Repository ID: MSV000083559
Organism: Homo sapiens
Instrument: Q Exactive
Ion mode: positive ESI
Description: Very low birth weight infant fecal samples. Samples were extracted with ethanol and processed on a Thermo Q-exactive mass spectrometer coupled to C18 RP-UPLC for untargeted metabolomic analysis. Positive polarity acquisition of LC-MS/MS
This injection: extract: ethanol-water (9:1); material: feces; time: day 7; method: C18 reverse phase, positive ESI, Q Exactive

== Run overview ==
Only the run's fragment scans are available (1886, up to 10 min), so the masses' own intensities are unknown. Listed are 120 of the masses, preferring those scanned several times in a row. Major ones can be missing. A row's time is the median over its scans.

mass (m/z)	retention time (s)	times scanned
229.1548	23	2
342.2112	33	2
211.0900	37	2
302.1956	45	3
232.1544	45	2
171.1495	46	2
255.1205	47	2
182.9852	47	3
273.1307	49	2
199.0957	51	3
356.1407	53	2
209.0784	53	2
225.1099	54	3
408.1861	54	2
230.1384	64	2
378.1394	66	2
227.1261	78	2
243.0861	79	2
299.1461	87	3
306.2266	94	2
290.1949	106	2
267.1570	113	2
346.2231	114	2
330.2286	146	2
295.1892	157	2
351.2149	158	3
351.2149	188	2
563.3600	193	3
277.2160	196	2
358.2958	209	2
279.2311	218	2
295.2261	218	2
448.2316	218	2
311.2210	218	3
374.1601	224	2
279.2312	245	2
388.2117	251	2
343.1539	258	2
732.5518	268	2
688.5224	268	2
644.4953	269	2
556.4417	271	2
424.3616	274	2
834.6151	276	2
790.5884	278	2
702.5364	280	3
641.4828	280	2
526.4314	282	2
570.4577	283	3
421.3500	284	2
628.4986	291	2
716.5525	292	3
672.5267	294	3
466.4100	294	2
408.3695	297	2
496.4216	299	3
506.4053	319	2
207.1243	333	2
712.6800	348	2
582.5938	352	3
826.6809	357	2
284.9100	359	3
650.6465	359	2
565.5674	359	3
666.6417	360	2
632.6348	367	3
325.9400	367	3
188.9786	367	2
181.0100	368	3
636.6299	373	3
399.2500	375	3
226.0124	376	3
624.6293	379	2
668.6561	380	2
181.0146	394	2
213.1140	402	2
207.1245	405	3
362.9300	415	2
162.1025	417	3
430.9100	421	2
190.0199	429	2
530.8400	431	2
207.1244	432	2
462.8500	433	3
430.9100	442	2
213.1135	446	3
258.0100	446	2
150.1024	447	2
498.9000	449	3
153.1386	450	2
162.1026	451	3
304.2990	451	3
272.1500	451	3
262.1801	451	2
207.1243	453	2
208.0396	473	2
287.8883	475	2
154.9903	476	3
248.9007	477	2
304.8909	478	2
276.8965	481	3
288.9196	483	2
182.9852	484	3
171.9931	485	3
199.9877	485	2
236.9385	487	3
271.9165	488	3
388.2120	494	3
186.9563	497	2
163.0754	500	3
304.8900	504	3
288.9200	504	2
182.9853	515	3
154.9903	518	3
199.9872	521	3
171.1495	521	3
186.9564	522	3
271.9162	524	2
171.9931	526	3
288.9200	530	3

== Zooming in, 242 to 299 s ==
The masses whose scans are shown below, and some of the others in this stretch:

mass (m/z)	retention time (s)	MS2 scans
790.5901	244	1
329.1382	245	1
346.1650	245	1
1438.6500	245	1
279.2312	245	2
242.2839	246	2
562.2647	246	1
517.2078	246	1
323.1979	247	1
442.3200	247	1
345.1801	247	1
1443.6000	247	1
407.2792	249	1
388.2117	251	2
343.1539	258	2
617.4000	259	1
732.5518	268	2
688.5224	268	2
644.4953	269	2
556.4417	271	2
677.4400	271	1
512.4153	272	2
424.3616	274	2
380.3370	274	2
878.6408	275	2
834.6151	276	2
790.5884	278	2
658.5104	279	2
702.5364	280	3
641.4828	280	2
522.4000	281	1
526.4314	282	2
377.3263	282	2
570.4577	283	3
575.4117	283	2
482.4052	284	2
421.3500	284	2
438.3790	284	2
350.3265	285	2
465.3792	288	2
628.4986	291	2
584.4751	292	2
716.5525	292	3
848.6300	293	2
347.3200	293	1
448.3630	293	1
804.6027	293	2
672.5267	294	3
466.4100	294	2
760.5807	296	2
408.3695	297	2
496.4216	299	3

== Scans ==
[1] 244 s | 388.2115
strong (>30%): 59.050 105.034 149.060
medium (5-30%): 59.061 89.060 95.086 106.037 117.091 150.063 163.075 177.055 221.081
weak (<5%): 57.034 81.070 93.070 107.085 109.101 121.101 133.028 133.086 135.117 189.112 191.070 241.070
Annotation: Composition C22H30NO5+; not identified further. This scan alone may not settle the call. Confidence 0.93.
Annotated peaks:
  59.050: C3H7O+
  95.086: C7H11+
  105.034: C7H5O+
  117.091: C6H13O2+
  133.028: C8H5O2+
  149.060: C9H9O2+
  163.075: C10H11O2+
  177.055: C10H9O3+
  221.081: C12H13O4+

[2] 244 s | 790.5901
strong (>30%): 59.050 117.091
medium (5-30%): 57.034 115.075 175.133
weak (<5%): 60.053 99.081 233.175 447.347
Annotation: [M+NH4]+ of C39H80O14, probably CC(O)COC(C)COC(C)COC(C)COC(C)COC(C)COC(C)COC(C)COC(C)COC(C)COC(C)COC(C)COC(C)CO. Confidence 0.77. Likely class: Organooxygen compounds.
Chance of each structure for C39H80O14 [M+NH4]+:
  0.77 CC(O)COC(C)COC(C)COC(C)COC(C)COC(C)COC(C)COC(C)COC(C)COC(C)COC(C)COC(C)COC(C)CO
  0.23 none of these
Annotated peaks:
  57.034: C3H5O+
  59.050: C3H7O+
  115.075: C6H11O2+
  117.091: C6H13O2+
  175.133: C9H19O3+
  233.175: C12H25O4+

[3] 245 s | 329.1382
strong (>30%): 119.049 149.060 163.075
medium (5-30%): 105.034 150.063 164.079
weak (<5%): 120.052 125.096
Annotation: Tentatively 2-(2-benzoyloxyethoxy)ethyl 4-methylbenzoate, Cc1ccc(C(=O)OCCOCCOC(=O)c2ccccc2)cc1 (C19H20O5, [M+H]+). Confidence 0.62. Likely class: Benzene and substituted derivatives.
Chance of each structure for C19H20O5 [M+H]+:
  0.62 2-(2-benzoyloxyethoxy)ethyl 4-methylbenzoate, Cc1ccc(C(=O)OCCOCCOC(=O)c2ccccc2)cc1
  0.38 none of these
Annotated peaks:
  105.034: C7H5O+
  119.049: C8H7O+
  149.060: C9H9O2+
  163.075: C10H11O2+

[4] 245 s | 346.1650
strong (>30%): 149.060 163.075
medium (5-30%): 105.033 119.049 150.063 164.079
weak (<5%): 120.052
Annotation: Elutes with scan 3, and together they fit one molecule, C19H20O5, as [M+H]+ there and [M+NH4]+ here. Tentatively 2-(2-benzoyloxyethoxy)ethyl 4-methylbenzoate, Cc1ccc(C(=O)OCCOCCOC(=O)c2ccccc2)cc1 or a related isomer (C19H20O5, [M+NH4]+). Confidence 0.51. Likely class: Benzene and substituted derivatives.
Chance of each structure for C19H20O5 [M+NH4]+:
  0.39 2-(2-benzoyloxyethoxy)ethyl 4-methylbenzoate, Cc1ccc(C(=O)OCCOCCOC(=O)c2ccccc2)cc1
  0.04 Cc1cccc(C(=O)OCCOCCOC(=O)c2ccccc2)c1 (in silico)
  0.57 none of these
Annotated peaks:
  105.033: C7H5O+
  119.049: C8H7O+
  149.060: C9H9O2+
  163.075: C10H11O2+

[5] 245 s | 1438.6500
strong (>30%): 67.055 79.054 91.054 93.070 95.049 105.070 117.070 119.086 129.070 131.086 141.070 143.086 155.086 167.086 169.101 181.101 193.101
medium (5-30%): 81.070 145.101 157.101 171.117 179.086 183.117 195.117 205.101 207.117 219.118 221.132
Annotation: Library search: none. No formula scored well. Small ions: 171.117 C13H15+, 169.101 C13H13+, 157.101 C12H13+, 155.086 C12H11+, 145.101 C11H13+, 143.086 C11H11+, 141.070 C11H9+, 131.086 C10H11+, 129.070 C10H9+, 119.086 C9H11+, 117.070 C9H9+, 105.070 C8H9+, 93.070 C7H9+, 91.054 C7H7+, 81.070 C6H9+, 79.054 C6H7+, 67.055 C5H7+.

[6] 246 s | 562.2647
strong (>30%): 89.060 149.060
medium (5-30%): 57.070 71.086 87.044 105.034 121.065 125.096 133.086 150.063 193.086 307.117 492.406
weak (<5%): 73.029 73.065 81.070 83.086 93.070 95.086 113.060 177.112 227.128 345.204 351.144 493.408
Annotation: Ion formula probably C29H40NO10+. Confidence 0.57.
Annotated peaks:
  57.070: C4H9+
  71.086: C5H11+
  87.044: C4H7O2+
  89.060: C4H9O2+
  105.034: C7H5O+
  113.060: C6H9O2+
  121.065: C8H9O+
  125.096: C8H13O+
  133.086: C6H13O3+
  149.060: C9H9O2+
  177.112: C8H17O4+
  193.086: C11H13O3+
  227.128: C12H19O4+
  307.117: C16H19O6+
  351.144: C18H23O7+

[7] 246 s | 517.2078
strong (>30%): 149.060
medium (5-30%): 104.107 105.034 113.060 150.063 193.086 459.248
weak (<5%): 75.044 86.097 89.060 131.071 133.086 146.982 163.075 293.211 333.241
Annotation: Ion formula probably C27H33O10+. Confidence 0.64.
Chance of each structure for C27H32O10 [M+H]+:
  0.11 O=C(CCCC(=O)OCCOCCOC(=O)c1ccccc1)OCCOCCOC(=O)c1ccccc1 (in silico)
  0.89 none of these
Annotated peaks:
  89.060: C4H9O2+
  105.034: C7H5O+
  113.060: C6H9O2+
  149.060: C9H9O2+
  193.086: C11H13O3+

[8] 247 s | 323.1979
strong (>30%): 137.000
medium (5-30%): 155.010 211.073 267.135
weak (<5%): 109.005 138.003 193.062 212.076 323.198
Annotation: [M+H]+ of C15H31O5P, probably butyl 3-dibutoxyphosphorylpropanoate, CCCCOC(=O)CCP(=O)(OCCCC)OCCCC. Confidence 0.73. Likely class: Organic phosphonic acids and derivatives.
Chance of each structure for C15H31O5P [M+H]+:
  0.73 butyl 3-dibutoxyphosphorylpropanoate, CCCCOC(=O)CCP(=O)(OCCCC)OCCCC
  0.27 none of these
Annotated peaks:
  137.000: C3H6O4P+
  155.010: C3H8O5P+
  193.062: C7H14O4P+
  211.073: C7H16O5P+
  267.135: C11H24O5P+ (C4H8 lost)
  323.198: precursor

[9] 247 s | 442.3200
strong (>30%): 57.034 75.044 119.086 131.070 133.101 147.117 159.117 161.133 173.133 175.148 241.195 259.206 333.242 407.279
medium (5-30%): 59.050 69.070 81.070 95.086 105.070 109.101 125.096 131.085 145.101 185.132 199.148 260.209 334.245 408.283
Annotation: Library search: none. No formula scored well. Small ions: 173.133 C13H17+, 161.133 C12H17+, 159.117 C12H15+, 147.117 C11H15+, 145.101 C11H13+, 133.101 C10H13+, 131.085 C10H11+, 119.086 C9H11+, 109.101 C8H13+, 105.070 C8H9+, 95.086 C7H11+, 81.070 C6H9+, 75.044 C3H7O2+, 69.070 C5H9+, 59.050 C3H7O+, 57.034 C3H5O+.

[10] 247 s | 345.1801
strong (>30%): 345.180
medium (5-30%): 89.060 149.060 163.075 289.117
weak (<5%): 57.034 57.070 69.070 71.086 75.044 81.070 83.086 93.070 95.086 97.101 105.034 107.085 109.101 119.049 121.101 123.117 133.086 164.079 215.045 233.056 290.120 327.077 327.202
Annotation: Elutes with scan 8, and the two masses fit one molecule, C15H31O5P, as [M+H]+ there and [M+Na]+ here. From this scan alone: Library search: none. Formula candidates: C19H25N2O4+, score 0.40. Mass differences fit C4H8 to 289.117. Small ions: 123.117 C9H15+, 121.101 C9H13+, 109.101 C8H13+, 107.085 C8H11+, 97.101 C7H13+, 95.086 C7H11+, 93.070 C7H9+, 89.060 C4H9O2+, 83.086 C6H11+, 81.070 C6H9+, 75.044 C3H7O2+, 71.086 C5H11+, 69.070 C5H9+, 57.070 C4H9+, 57.034 C3H5O+.

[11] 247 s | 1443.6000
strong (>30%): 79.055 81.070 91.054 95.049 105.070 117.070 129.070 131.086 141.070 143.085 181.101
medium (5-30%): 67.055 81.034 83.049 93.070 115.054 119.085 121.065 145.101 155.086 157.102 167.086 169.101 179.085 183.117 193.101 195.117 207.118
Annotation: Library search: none. No formula scored well. Small ions: 169.101 C13H13+, 157.102 C12H13+, 155.086 C12H11+, 145.101 C11H13+, 143.085 C11H11+, 141.070 C11H9+, 131.086 C10H11+, 129.070 C10H9+, 119.085 C9H11+, 117.070 C9H9+, 115.054 C9H7+, 105.070 C8H9+, 93.070 C7H9+, 91.054 C7H7+, 81.070 C6H9+, 79.055 C6H7+, 67.055 C5H7+.

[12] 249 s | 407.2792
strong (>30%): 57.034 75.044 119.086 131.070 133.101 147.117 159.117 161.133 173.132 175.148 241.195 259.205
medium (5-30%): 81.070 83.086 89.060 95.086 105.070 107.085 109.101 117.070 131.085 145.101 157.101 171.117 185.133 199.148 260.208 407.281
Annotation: Ion formula probably C24H39O5+.
Annotated peaks:
  57.034: C3H5O+
  75.044: C3H7O2+
  81.070: C6H9+
  83.086: C6H11+
  95.086: C7H11+
  105.070: C8H9+
  107.085: C8H11+
  109.101: C8H13+
  117.070: C9H9+
  119.086: C9H11+
  131.070: C6H11O3+
  131.085: C10H11+
  133.101: C10H13+
  145.101: C11H13+
  147.117: C11H15+
  157.101: C12H13+
  159.117: C12H15+
  161.133: C12H17+
  171.117: C13H15+
  173.132: C13H17+
  175.148: C13H19+
  185.133: C14H17+
  199.148: C15H19+
  241.195: C18H25+
  259.205: C18H27O+
  407.281: precursor

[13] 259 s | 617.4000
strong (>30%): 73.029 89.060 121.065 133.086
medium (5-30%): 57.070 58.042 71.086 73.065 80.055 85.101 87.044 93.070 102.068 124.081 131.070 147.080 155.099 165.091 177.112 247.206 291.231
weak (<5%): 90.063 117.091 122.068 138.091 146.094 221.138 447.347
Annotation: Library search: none. No formula scored well. Small ions: 93.070 C7H9+, 89.060 C4H9O2+, 87.044 C4H7O2+, 85.101 C6H13+, 73.029 C3H5O2+, 71.086 C5H11+, 57.070 C4H9+.

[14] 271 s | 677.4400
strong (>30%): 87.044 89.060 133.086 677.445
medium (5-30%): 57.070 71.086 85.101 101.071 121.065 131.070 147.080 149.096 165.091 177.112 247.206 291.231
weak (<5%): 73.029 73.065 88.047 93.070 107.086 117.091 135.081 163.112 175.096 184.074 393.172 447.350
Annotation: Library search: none. No formula scored well. Small ions: 101.071 C4H9N2O+, 89.060 C4H9O2+, 87.044 C4H7O2+, 85.101 C6H13+, 71.086 C5H11+, 57.070 C4H9+.

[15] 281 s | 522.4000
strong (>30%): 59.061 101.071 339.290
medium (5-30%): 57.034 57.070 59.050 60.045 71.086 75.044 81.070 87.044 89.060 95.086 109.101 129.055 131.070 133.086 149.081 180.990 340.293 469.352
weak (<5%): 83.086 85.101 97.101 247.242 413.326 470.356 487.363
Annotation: Ion formula probably C27H56NO8+. Another ion of the same compound would help confirm this. Some main peaks are unassigned, so the spectrum may be mixed.

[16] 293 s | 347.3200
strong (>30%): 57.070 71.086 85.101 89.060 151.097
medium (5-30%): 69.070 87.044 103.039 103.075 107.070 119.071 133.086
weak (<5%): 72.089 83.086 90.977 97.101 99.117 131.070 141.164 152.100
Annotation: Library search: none. No formula scored well. Small ions: 119.071 C5H11O3+, 107.070 C4H11O3+, 103.039 C4H7O3+, 89.060 C4H9O2+, 87.044 C4H7O2+, 85.101 C6H13+, 71.086 C5H11+, 69.070 C5H9+, 57.070 C4H9+.

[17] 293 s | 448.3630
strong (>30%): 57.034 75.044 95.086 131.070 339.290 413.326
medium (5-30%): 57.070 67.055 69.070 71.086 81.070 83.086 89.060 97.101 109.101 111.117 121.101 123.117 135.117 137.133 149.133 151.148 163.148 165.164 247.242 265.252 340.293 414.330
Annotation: Likely formula C24H46O6 ([M+NH4]+, ion C24H50NO6+). Confidence 0.90. Likely class: Glycerolipids.
Annotated peaks:
  57.034: C3H5O+
  57.070: C4H9+
  67.055: C5H7+
  69.070: C5H9+
  71.086: C5H11+
  75.044: C3H7O2+
  81.070: C6H9+
  83.086: C6H11+
  95.086: C7H11+
  97.101: C7H13+
  109.101: C8H13+
  111.117: C8H15+
  121.101: C9H13+
  123.117: C9H15+
  131.070: C6H11O3+
  135.117: C10H15+
  137.133: C10H17+
  149.133: C11H17+
  151.148: C11H19+
  163.148: C12H19+
  165.164: C12H21+
  339.290: C21H39O3+
  413.326: C24H45O5+ (H2O + NH3 lost)

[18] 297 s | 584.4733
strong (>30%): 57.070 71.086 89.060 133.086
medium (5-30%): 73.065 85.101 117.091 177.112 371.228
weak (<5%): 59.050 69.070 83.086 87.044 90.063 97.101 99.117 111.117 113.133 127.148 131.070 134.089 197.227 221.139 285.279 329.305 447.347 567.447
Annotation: Tentatively CCCCCCCCCCCCCCOCCOCCOCCOCCOCCOCCOCCOCCO or a related isomer (C30H62O9, [M+NH4]+). Confidence 0.51. Likely class: Organooxygen compounds.
Annotated peaks:
  57.070: C4H9+
  71.086: C5H11+
  73.065: C4H9O+
  85.101: C6H13+
  87.044: C4H7O2+
  89.060: C4H9O2+
  99.117: C7H15+
  117.091: C6H13O2+
  133.086: C6H13O3+
  177.112: C8H17O4+
  371.228: C16H35O9+

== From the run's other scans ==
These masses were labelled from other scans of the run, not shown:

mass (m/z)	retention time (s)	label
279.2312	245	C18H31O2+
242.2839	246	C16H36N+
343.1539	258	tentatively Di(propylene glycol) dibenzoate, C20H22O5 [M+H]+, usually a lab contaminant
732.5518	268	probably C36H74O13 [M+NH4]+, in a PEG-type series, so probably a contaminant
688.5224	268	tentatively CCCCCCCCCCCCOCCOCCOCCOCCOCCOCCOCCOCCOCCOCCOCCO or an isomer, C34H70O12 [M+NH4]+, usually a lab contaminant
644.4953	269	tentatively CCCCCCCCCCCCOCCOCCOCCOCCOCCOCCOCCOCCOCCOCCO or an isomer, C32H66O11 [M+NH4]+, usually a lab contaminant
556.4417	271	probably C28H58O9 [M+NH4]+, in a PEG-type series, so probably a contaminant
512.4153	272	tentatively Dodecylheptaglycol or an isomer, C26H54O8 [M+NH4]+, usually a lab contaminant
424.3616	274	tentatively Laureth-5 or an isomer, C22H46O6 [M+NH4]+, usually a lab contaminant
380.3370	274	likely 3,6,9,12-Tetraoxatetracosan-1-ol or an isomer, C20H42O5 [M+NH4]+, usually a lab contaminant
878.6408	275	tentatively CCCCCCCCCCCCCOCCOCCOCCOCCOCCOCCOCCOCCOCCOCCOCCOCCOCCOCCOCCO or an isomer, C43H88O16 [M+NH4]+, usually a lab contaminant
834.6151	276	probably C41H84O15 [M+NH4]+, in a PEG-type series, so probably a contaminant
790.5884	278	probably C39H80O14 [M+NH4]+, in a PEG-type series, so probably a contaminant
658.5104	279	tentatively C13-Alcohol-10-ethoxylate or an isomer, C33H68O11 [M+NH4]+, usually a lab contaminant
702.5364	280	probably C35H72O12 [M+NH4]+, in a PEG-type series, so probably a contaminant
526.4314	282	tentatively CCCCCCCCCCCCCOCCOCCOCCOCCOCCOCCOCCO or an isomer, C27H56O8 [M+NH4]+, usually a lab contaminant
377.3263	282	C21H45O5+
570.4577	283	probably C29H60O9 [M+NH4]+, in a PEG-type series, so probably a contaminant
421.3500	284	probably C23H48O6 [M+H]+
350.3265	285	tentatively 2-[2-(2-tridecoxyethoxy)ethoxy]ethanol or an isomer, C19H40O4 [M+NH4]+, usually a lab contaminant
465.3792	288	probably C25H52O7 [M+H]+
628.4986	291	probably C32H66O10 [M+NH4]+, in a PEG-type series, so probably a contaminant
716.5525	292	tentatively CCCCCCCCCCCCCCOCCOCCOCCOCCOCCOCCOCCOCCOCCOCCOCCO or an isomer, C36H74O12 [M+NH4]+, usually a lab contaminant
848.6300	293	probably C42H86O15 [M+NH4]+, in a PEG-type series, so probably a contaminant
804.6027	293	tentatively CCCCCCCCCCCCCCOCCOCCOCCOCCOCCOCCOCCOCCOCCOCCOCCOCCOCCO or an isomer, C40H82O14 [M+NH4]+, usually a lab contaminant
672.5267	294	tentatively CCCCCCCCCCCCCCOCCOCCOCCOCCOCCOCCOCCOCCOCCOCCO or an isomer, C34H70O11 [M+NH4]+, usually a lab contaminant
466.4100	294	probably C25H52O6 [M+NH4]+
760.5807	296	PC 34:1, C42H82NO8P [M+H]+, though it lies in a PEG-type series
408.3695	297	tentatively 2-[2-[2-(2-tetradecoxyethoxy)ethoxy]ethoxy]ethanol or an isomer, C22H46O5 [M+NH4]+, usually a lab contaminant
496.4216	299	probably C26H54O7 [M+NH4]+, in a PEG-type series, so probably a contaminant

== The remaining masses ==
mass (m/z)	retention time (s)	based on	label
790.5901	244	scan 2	likely CC(O)COC(C)COC(C)COC(C)COC(C)COC(C)COC(C)COC(C)COC(C)COC(C)COC(C)COC(C)COC(C)CO, C39H80O14 [M+NH4]+, usually a lab contaminant
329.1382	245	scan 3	tentatively 2-(2-benzoyloxyethoxy)ethyl 4-methylbenzoate, C19H20O5 [M+H]+, usually a lab contaminant
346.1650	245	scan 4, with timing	probably [M+NH4]+ of the molecule that gives 329.1382 (tentatively 2-(2-benzoyloxyethoxy)ethyl 4-methylbenzoate), usually a lab contaminant
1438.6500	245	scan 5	no label
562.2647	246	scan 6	tentatively C29H40NO10+
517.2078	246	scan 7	tentatively C27H33O10+
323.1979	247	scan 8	likely butyl 3-dibutoxyphosphorylpropanoate, C15H31O5P [M+H]+, usually a lab contaminant
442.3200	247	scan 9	no label
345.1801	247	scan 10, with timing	probably [M+Na]+ of the molecule that gives 323.1979 (likely butyl 3-dibutoxyphosphorylpropanoate), usually a lab contaminant
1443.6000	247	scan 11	no label
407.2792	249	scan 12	tentatively C24H39O5+
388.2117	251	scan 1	probably C22H30NO5+
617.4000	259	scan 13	no label
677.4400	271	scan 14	no label
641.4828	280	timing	probably [M+H]+ of the molecule that gives 658.5104 (tentatively C13-Alcohol-10-ethoxylate or an isomer), usually a lab contaminant
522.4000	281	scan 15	tentatively C27H56NO8+ (the spectrum may be mixed)
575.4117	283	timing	probably [M+Na]+ of the molecule that gives 570.4577 (C29H60O9), in a PEG-type series, so probably a contaminant
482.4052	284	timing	probably [M+NH4]+ of the molecule that gives 465.3792 (C25H52O7)
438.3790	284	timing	probably [M+NH4]+ of the molecule that gives 421.3500 (C23H48O6)
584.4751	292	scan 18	tentatively CCCCCCCCCCCCCCOCCOCCOCCOCCOCCOCCOCCOCCO or an isomer, C30H62O9 [M+NH4]+, usually a lab contaminant
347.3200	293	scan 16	no label
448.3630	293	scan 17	probably C24H46O6 [M+NH4]+

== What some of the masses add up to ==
- At 245 s, 2 masses probably come from one molecule, tentatively 2-(2-benzoyloxyethoxy)ethyl 4-methylbenzoate (C19H20O5), usually a lab contaminant: 329.1382 [M+H]+ and 346.1650 [M+NH4]+.
- At 247 s, 2 masses probably come from one molecule, likely butyl 3-dibutoxyphosphorylpropanoate (C15H31O5P), usually a lab contaminant: 323.1979 [M+H]+ and 345.1801 [M+Na]+.
- At 279 s, 2 masses probably come from one molecule, tentatively C13-Alcohol-10-ethoxylate or an isomer (C33H68O11), usually a lab contaminant: 658.5104 [M+NH4]+ and 641.4828 [M+H]+.
- At 283 s, 2 masses probably come from one molecule, C29H60O9, in a PEG-type series, so probably a contaminant: 570.4577 [M+NH4]+ and 575.4117 [M+Na]+.
- At 284 s, 2 masses probably come from one molecule, C23H48O6: 421.3500 [M+H]+ and 438.3790 [M+NH4]+.
- At 288 s, 2 masses probably come from one molecule, C25H52O7: 465.3792 [M+H]+ and 482.4052 [M+NH4]+.